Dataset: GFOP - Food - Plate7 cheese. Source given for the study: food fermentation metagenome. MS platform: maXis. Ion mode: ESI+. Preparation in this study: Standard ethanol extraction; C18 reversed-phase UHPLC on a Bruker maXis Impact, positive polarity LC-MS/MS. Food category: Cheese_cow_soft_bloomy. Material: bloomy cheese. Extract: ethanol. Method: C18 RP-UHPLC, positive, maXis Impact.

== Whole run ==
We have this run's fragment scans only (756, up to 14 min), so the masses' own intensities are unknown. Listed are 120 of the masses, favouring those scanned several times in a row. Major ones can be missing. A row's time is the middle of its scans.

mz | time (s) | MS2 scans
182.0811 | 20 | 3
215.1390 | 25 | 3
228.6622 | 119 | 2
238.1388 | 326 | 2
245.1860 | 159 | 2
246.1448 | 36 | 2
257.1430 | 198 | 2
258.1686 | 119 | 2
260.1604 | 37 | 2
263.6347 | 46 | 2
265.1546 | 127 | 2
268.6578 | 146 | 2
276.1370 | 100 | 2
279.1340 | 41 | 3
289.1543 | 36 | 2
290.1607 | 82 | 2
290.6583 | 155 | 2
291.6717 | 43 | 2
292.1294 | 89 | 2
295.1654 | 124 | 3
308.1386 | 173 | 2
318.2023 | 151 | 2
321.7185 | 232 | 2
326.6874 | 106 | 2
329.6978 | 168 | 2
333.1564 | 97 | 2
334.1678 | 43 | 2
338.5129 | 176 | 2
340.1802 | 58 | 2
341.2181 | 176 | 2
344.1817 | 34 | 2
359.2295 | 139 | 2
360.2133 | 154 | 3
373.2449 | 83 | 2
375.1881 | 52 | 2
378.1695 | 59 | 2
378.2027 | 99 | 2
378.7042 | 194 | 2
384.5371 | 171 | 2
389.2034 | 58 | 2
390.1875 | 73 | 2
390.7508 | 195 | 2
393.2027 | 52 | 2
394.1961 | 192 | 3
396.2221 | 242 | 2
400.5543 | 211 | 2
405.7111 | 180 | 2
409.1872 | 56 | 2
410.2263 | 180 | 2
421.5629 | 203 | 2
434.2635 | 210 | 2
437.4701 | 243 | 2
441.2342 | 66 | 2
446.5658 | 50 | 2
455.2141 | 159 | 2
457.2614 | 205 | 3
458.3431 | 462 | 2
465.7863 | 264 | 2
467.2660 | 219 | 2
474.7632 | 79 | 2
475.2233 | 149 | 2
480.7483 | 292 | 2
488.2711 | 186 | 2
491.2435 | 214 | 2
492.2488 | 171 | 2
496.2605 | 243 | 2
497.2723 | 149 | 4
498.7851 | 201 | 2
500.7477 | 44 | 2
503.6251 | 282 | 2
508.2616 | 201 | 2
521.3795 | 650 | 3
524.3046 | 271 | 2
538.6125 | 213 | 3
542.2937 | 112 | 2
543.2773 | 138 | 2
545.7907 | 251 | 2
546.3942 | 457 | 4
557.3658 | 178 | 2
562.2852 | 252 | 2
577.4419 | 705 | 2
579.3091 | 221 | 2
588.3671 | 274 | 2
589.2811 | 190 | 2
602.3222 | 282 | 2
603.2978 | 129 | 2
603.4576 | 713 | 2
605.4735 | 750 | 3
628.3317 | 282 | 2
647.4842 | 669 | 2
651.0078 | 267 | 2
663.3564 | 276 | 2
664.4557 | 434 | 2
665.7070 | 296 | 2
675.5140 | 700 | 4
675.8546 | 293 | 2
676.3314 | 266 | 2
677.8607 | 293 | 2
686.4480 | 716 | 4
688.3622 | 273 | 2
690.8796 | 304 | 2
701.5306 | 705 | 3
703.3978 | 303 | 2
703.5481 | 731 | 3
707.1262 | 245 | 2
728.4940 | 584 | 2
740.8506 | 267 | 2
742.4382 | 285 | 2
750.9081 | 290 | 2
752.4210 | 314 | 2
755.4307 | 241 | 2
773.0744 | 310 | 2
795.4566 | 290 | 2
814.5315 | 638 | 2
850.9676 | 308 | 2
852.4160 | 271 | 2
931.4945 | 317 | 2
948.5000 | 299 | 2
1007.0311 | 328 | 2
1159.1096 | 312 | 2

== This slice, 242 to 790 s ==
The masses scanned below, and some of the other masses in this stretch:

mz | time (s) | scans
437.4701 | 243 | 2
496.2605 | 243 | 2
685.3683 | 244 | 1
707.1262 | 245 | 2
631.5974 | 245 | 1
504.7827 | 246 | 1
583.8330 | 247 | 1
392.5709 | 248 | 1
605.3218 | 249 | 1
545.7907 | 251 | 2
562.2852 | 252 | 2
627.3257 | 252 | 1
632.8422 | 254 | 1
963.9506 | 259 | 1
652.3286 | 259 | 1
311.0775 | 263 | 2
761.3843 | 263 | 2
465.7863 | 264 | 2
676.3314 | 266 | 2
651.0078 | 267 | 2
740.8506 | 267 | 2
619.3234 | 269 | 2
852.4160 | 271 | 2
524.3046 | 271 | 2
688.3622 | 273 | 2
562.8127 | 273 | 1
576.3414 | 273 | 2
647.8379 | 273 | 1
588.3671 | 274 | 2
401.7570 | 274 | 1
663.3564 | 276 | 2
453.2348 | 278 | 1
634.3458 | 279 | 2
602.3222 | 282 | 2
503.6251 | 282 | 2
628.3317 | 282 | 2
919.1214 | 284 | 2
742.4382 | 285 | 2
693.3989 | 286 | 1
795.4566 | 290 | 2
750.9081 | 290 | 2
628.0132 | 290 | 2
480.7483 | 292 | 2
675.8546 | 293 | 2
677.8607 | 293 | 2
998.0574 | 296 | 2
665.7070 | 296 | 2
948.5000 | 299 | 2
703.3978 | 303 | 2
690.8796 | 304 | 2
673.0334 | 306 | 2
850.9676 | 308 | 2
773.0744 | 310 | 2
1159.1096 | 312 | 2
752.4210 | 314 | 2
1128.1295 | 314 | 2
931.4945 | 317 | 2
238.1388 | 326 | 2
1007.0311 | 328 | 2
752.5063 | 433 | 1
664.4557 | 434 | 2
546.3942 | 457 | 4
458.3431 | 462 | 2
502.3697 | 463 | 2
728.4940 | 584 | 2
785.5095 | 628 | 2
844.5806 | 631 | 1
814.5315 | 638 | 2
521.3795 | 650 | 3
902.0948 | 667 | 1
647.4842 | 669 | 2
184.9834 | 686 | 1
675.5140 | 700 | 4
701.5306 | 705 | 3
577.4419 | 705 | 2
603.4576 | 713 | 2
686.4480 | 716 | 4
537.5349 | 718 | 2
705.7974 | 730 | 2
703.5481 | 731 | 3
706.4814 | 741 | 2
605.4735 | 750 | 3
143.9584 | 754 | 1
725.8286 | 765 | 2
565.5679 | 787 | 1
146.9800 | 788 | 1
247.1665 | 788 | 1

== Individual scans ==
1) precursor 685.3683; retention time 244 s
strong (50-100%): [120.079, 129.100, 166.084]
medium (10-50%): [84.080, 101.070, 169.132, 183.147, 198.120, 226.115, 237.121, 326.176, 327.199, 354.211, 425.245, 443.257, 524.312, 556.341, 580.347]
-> By mass alone: 84.080 C5H10N+.

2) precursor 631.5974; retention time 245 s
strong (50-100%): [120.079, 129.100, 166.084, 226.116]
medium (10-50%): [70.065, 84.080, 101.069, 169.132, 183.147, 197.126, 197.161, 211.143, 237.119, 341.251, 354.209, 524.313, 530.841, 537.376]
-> By mass alone: 84.080 C5H10N+, 70.065 C4H8N+. Often a marker: 84.080 (lysine or pipecolate immonium), 70.065 (proline immonium); isomers are possible.

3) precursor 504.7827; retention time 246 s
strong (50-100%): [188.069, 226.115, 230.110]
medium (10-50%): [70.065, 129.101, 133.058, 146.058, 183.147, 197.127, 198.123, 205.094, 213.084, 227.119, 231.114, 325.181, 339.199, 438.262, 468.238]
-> By mass alone: 70.065 C4H8N+. Often a marker: 70.065 (proline immonium); isomers are possible.

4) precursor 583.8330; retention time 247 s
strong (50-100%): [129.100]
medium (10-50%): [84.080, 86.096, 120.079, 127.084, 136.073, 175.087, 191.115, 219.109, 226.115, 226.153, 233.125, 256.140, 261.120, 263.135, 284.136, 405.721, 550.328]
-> By mass alone: 86.096 C5H12N+.

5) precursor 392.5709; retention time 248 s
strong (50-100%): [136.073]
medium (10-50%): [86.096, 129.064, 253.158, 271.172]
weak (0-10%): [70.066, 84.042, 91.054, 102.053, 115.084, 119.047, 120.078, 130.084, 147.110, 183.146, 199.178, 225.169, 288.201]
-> By mass alone: 91.054 C7H7+, 86.096 C5H12N+. Often a marker: 86.096 (leucine or isoleucine immonium); isomers are possible.

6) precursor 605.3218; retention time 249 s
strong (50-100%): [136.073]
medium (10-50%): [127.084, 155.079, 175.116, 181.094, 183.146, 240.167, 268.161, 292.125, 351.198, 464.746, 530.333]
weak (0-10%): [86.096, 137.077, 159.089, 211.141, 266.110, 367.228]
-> By mass alone: 86.096 C5H12N+.

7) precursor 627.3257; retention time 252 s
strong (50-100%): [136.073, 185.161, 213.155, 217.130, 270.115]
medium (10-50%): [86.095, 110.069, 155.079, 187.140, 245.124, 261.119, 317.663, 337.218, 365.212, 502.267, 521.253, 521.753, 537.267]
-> C30H43N8O7+; most likely C30H42N8O7 as [M+H]+. No structure assigned.
Peaks:
- 217.130 C8H17N4O3+
- 245.124 C9H17N4O4+
- 261.119 C9H17N4O5+
- 337.218 C12H29N6O5+
- 365.212 C24H29O3+
- 537.267 C27H35N7O5+•

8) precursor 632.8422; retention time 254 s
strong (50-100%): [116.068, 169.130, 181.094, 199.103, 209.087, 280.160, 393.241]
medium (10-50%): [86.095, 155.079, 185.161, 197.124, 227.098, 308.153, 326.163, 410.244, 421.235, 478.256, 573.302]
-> Unknown.

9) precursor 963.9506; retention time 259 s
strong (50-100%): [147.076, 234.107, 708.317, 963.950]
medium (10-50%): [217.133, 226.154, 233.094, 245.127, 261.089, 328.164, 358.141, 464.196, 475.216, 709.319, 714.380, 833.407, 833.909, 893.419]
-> By mass alone: 147.076 C5H11N2O3+.

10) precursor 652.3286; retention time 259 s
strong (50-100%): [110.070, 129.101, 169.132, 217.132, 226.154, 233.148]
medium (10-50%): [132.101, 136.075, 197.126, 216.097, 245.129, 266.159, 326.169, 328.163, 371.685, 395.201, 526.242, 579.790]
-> By mass alone: 110.070 C5H8N3+. Often a marker: 110.070 (histidine immonium); isomers are possible.

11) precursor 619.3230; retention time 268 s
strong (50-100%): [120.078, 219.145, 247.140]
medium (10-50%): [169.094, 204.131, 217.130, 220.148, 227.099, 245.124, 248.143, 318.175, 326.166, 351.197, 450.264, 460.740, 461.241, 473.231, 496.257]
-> Tentative composition C33H43N6O6+.
Peaks:
- 217.130 C8H17N4O3+
- 219.145 C8H19N4O3+
- 227.099 C5H15N4O6+
- 245.124 C9H17N4O4+
- 247.140 C9H19N4O4+
- 318.175 C12H24N5O5+
- 351.197 C12H27N6O6+
- 496.257 C31H34N3O3+

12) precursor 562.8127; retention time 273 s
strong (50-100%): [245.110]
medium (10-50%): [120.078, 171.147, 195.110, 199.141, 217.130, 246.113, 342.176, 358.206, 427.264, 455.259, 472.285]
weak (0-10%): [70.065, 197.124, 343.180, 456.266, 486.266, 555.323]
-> By mass alone: 70.065 C4H8N+.

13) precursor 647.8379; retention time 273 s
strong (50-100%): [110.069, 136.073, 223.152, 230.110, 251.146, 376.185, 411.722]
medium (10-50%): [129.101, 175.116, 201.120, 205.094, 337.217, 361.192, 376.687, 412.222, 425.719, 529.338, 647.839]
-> Unknown.

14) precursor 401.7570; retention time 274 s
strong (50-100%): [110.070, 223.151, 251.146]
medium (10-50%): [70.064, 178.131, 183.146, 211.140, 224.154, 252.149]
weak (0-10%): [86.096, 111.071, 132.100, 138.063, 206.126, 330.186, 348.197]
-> By mass alone: 86.096 C5H12N+, 70.064 C4H8N+. Often a marker: 70.064 (proline immonium); isomers are possible.

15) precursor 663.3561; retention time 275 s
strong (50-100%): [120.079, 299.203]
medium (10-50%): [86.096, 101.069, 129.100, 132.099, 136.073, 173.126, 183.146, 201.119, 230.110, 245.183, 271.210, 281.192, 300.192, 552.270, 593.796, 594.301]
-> By mass alone: 86.096 C5H12N+. Often a marker: 86.096 (leucine or isoleucine immonium); isomers are possible.

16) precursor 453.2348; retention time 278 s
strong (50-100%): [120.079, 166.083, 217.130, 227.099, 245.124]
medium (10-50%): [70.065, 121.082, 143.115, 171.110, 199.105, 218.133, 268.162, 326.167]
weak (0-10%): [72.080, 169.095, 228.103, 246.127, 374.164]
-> By mass alone: 72.080 C4H10N+, 70.065 C4H8N+.

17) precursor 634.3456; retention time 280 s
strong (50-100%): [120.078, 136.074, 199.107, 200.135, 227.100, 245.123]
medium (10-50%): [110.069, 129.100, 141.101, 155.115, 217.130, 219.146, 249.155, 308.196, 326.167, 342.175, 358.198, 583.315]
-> Not annotated.

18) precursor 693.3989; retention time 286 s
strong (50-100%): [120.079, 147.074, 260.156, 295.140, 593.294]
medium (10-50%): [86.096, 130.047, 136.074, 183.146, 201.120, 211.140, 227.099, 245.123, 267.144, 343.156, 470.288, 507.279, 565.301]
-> By mass alone: 86.096 C5H12N+. Often a marker: 86.096 (leucine or isoleucine immonium); isomers are possible.

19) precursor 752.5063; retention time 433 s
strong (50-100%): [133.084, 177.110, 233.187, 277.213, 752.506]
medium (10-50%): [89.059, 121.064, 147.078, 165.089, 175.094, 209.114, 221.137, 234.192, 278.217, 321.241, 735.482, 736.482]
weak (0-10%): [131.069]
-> By mass alone: 89.059 C4H9O2+. Often a marker: 89.059 (polyethylene glycol unit); isomers are possible.

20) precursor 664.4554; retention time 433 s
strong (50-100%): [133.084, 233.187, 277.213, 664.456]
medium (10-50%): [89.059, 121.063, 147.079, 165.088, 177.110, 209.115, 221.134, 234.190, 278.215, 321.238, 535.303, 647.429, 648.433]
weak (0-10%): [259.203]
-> Neutral losses: NH3 to 647.429. By mass alone: 89.059 C4H9O2+. Often a marker: 89.059 (polyethylene glycol unit); isomers are possible.

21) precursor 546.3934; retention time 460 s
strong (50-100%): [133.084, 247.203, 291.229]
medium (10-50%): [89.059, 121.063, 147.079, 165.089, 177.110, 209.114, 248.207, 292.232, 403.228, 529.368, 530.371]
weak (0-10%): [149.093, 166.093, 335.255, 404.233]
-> Neutral losses: NH3 to 529.368. By mass alone: 89.059 C4H9O2+. Often a marker: 89.059 (polyethylene glycol unit); isomers are possible.

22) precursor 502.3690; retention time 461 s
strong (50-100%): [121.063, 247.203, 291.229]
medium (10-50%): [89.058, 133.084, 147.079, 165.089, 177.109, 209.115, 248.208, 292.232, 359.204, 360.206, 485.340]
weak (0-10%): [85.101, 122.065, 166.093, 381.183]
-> Neutral losses: NH3 to 485.340. By mass alone: 85.101 C6H13+.

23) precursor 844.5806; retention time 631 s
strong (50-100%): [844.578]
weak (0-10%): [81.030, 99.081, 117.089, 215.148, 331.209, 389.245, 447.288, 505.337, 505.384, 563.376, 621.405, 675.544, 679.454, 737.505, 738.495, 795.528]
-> Tentative composition C47H84NNaO8P+. This scan alone may not settle the call.
Peaks:
- 81.030 C3H6NaO+
- 99.081 C6H11O+
- 505.384 C29H54NaO5+
- 737.505 C40H75NaO8P+
- 844.578 precursor

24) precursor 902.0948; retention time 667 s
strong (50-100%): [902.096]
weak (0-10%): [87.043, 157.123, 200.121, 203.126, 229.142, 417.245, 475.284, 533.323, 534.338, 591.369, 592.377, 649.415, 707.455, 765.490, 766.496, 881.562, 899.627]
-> By mass alone: 157.123 C9H17O2+, 87.043 C4H7O2+.

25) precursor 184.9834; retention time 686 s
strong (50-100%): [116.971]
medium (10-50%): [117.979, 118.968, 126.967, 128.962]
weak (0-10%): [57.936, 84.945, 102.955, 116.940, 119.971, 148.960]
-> Reads as inorganic or metal-containing ion.

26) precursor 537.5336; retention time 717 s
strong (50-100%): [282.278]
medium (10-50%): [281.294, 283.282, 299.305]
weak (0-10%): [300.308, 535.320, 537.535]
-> Tentatively N-[2-(hexadecanoylamino)ethyl]hexadecanamide, CCCCCCCCCCCCCCCC(=O)NCCNC(=O)CCCCCCCCCCCCCCC or a related isomer (C34H68N2O2, [M+H]+). Class: Fatty Acyls.
Peaks:
- 281.294 C18H37N2+
- 282.278 C18H36NO+
- 299.305 C18H39N2O+
- 537.535 precursor

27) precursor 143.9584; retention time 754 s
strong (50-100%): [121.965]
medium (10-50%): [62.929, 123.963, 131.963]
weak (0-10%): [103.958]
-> Reads as inorganic or metal-containing ion.

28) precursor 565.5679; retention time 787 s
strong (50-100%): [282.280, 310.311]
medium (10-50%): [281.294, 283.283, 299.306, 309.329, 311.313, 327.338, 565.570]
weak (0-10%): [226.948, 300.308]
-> Tentatively N-[2-(hexadecanoylamino)ethyl]octadecanamide, CCCCCCCCCCCCCCCCCC(=O)NCCNC(=O)CCCCCCCCCCCCCCC or a related isomer (C36H72N2O2, [M+H]+).
Peaks:
- 281.294 C18H37N2+
- 282.280 C18H36NO+
- 299.306 C18H39N2O+
- 310.311 C20H40NO+
- 327.338 C20H43N2O+
- 565.570 precursor

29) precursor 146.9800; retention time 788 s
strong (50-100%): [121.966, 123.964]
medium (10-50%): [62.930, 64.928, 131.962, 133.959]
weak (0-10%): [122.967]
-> Reads as inorganic or metal-containing ion.

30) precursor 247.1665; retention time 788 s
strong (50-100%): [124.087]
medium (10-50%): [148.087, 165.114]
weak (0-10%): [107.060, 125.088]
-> Tentative composition C12H19N6+.
Peaks:
- 107.060 C6H7N2+
- 124.087 C6H10N3+
- 148.087 C8H10N3+ loss of C4H9N3
- 165.114 C8H13N4+ loss of C4H6N2

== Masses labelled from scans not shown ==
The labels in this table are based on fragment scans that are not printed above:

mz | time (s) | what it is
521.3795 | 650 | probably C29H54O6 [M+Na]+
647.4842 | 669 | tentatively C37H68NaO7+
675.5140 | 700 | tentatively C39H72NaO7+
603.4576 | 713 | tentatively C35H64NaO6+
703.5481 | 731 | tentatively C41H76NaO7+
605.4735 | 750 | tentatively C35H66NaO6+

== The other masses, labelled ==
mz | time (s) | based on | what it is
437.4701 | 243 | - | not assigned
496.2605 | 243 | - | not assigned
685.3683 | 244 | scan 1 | not assigned
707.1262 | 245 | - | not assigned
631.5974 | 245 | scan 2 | not assigned
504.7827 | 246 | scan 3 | not assigned
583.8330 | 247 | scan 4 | not assigned
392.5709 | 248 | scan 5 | not assigned
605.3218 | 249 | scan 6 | not assigned
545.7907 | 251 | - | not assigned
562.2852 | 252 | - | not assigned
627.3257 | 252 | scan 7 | probably C30H42N8O7 [M+H]+
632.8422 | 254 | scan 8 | not assigned
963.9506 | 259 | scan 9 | not assigned
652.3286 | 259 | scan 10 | not assigned
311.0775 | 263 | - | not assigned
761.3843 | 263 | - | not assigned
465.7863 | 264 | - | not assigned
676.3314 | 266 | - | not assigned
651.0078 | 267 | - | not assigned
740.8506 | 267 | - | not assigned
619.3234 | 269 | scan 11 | tentatively C33H43N6O6+
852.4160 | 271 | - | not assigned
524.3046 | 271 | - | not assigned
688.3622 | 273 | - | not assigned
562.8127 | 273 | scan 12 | not assigned
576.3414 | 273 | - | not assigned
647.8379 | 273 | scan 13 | not assigned
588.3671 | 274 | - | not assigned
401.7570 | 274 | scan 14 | not assigned
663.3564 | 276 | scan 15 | not assigned
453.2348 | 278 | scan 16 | not assigned
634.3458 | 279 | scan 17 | not assigned
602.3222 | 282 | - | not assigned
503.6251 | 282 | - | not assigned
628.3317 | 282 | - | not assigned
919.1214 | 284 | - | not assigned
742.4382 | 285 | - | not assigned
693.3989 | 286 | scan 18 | not assigned
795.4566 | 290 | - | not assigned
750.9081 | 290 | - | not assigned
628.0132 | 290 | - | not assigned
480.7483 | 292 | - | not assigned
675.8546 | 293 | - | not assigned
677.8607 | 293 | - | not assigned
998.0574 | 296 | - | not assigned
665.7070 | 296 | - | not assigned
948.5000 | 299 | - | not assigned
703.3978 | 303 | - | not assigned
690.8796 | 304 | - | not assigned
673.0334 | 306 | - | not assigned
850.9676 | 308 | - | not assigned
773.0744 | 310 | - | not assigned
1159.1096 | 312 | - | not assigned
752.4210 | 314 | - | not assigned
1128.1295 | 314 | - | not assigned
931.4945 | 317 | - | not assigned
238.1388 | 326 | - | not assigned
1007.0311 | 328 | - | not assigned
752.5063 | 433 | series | probably a PEG-type polymer or detergent, one of a series with steps of C2H4O
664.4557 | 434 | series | probably a PEG-type polymer or detergent, one of a series with steps of C2H4O
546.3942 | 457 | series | probably a PEG-type polymer or detergent, one of a series with steps of C2H4O
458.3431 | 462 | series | probably a PEG-type polymer or detergent, one of a series with steps of C2H4O
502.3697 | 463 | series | probably a PEG-type polymer or detergent, one of a series with steps of C2H4O
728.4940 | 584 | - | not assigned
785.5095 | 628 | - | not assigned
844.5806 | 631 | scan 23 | tentatively C47H84NNaO8P+
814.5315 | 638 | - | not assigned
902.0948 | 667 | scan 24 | not assigned
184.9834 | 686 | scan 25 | probably an inorganic or metal-containing ion
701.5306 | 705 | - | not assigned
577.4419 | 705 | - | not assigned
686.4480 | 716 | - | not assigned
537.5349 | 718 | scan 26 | tentatively N-[2-(hexadecanoylamino)ethyl]hexadecanamide or an isomer, C34H68N2O2 [M+H]+, usually a lab contaminant
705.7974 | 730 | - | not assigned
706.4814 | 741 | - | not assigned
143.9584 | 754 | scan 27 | probably an inorganic or metal-containing ion
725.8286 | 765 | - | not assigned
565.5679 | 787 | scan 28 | tentatively N-[2-(hexadecanoylamino)ethyl]octadecanamide or an isomer, C36H72N2O2 [M+H]+, usually a lab contaminant
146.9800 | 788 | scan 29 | probably an inorganic or metal-containing ion
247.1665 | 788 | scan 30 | tentatively C12H19N6+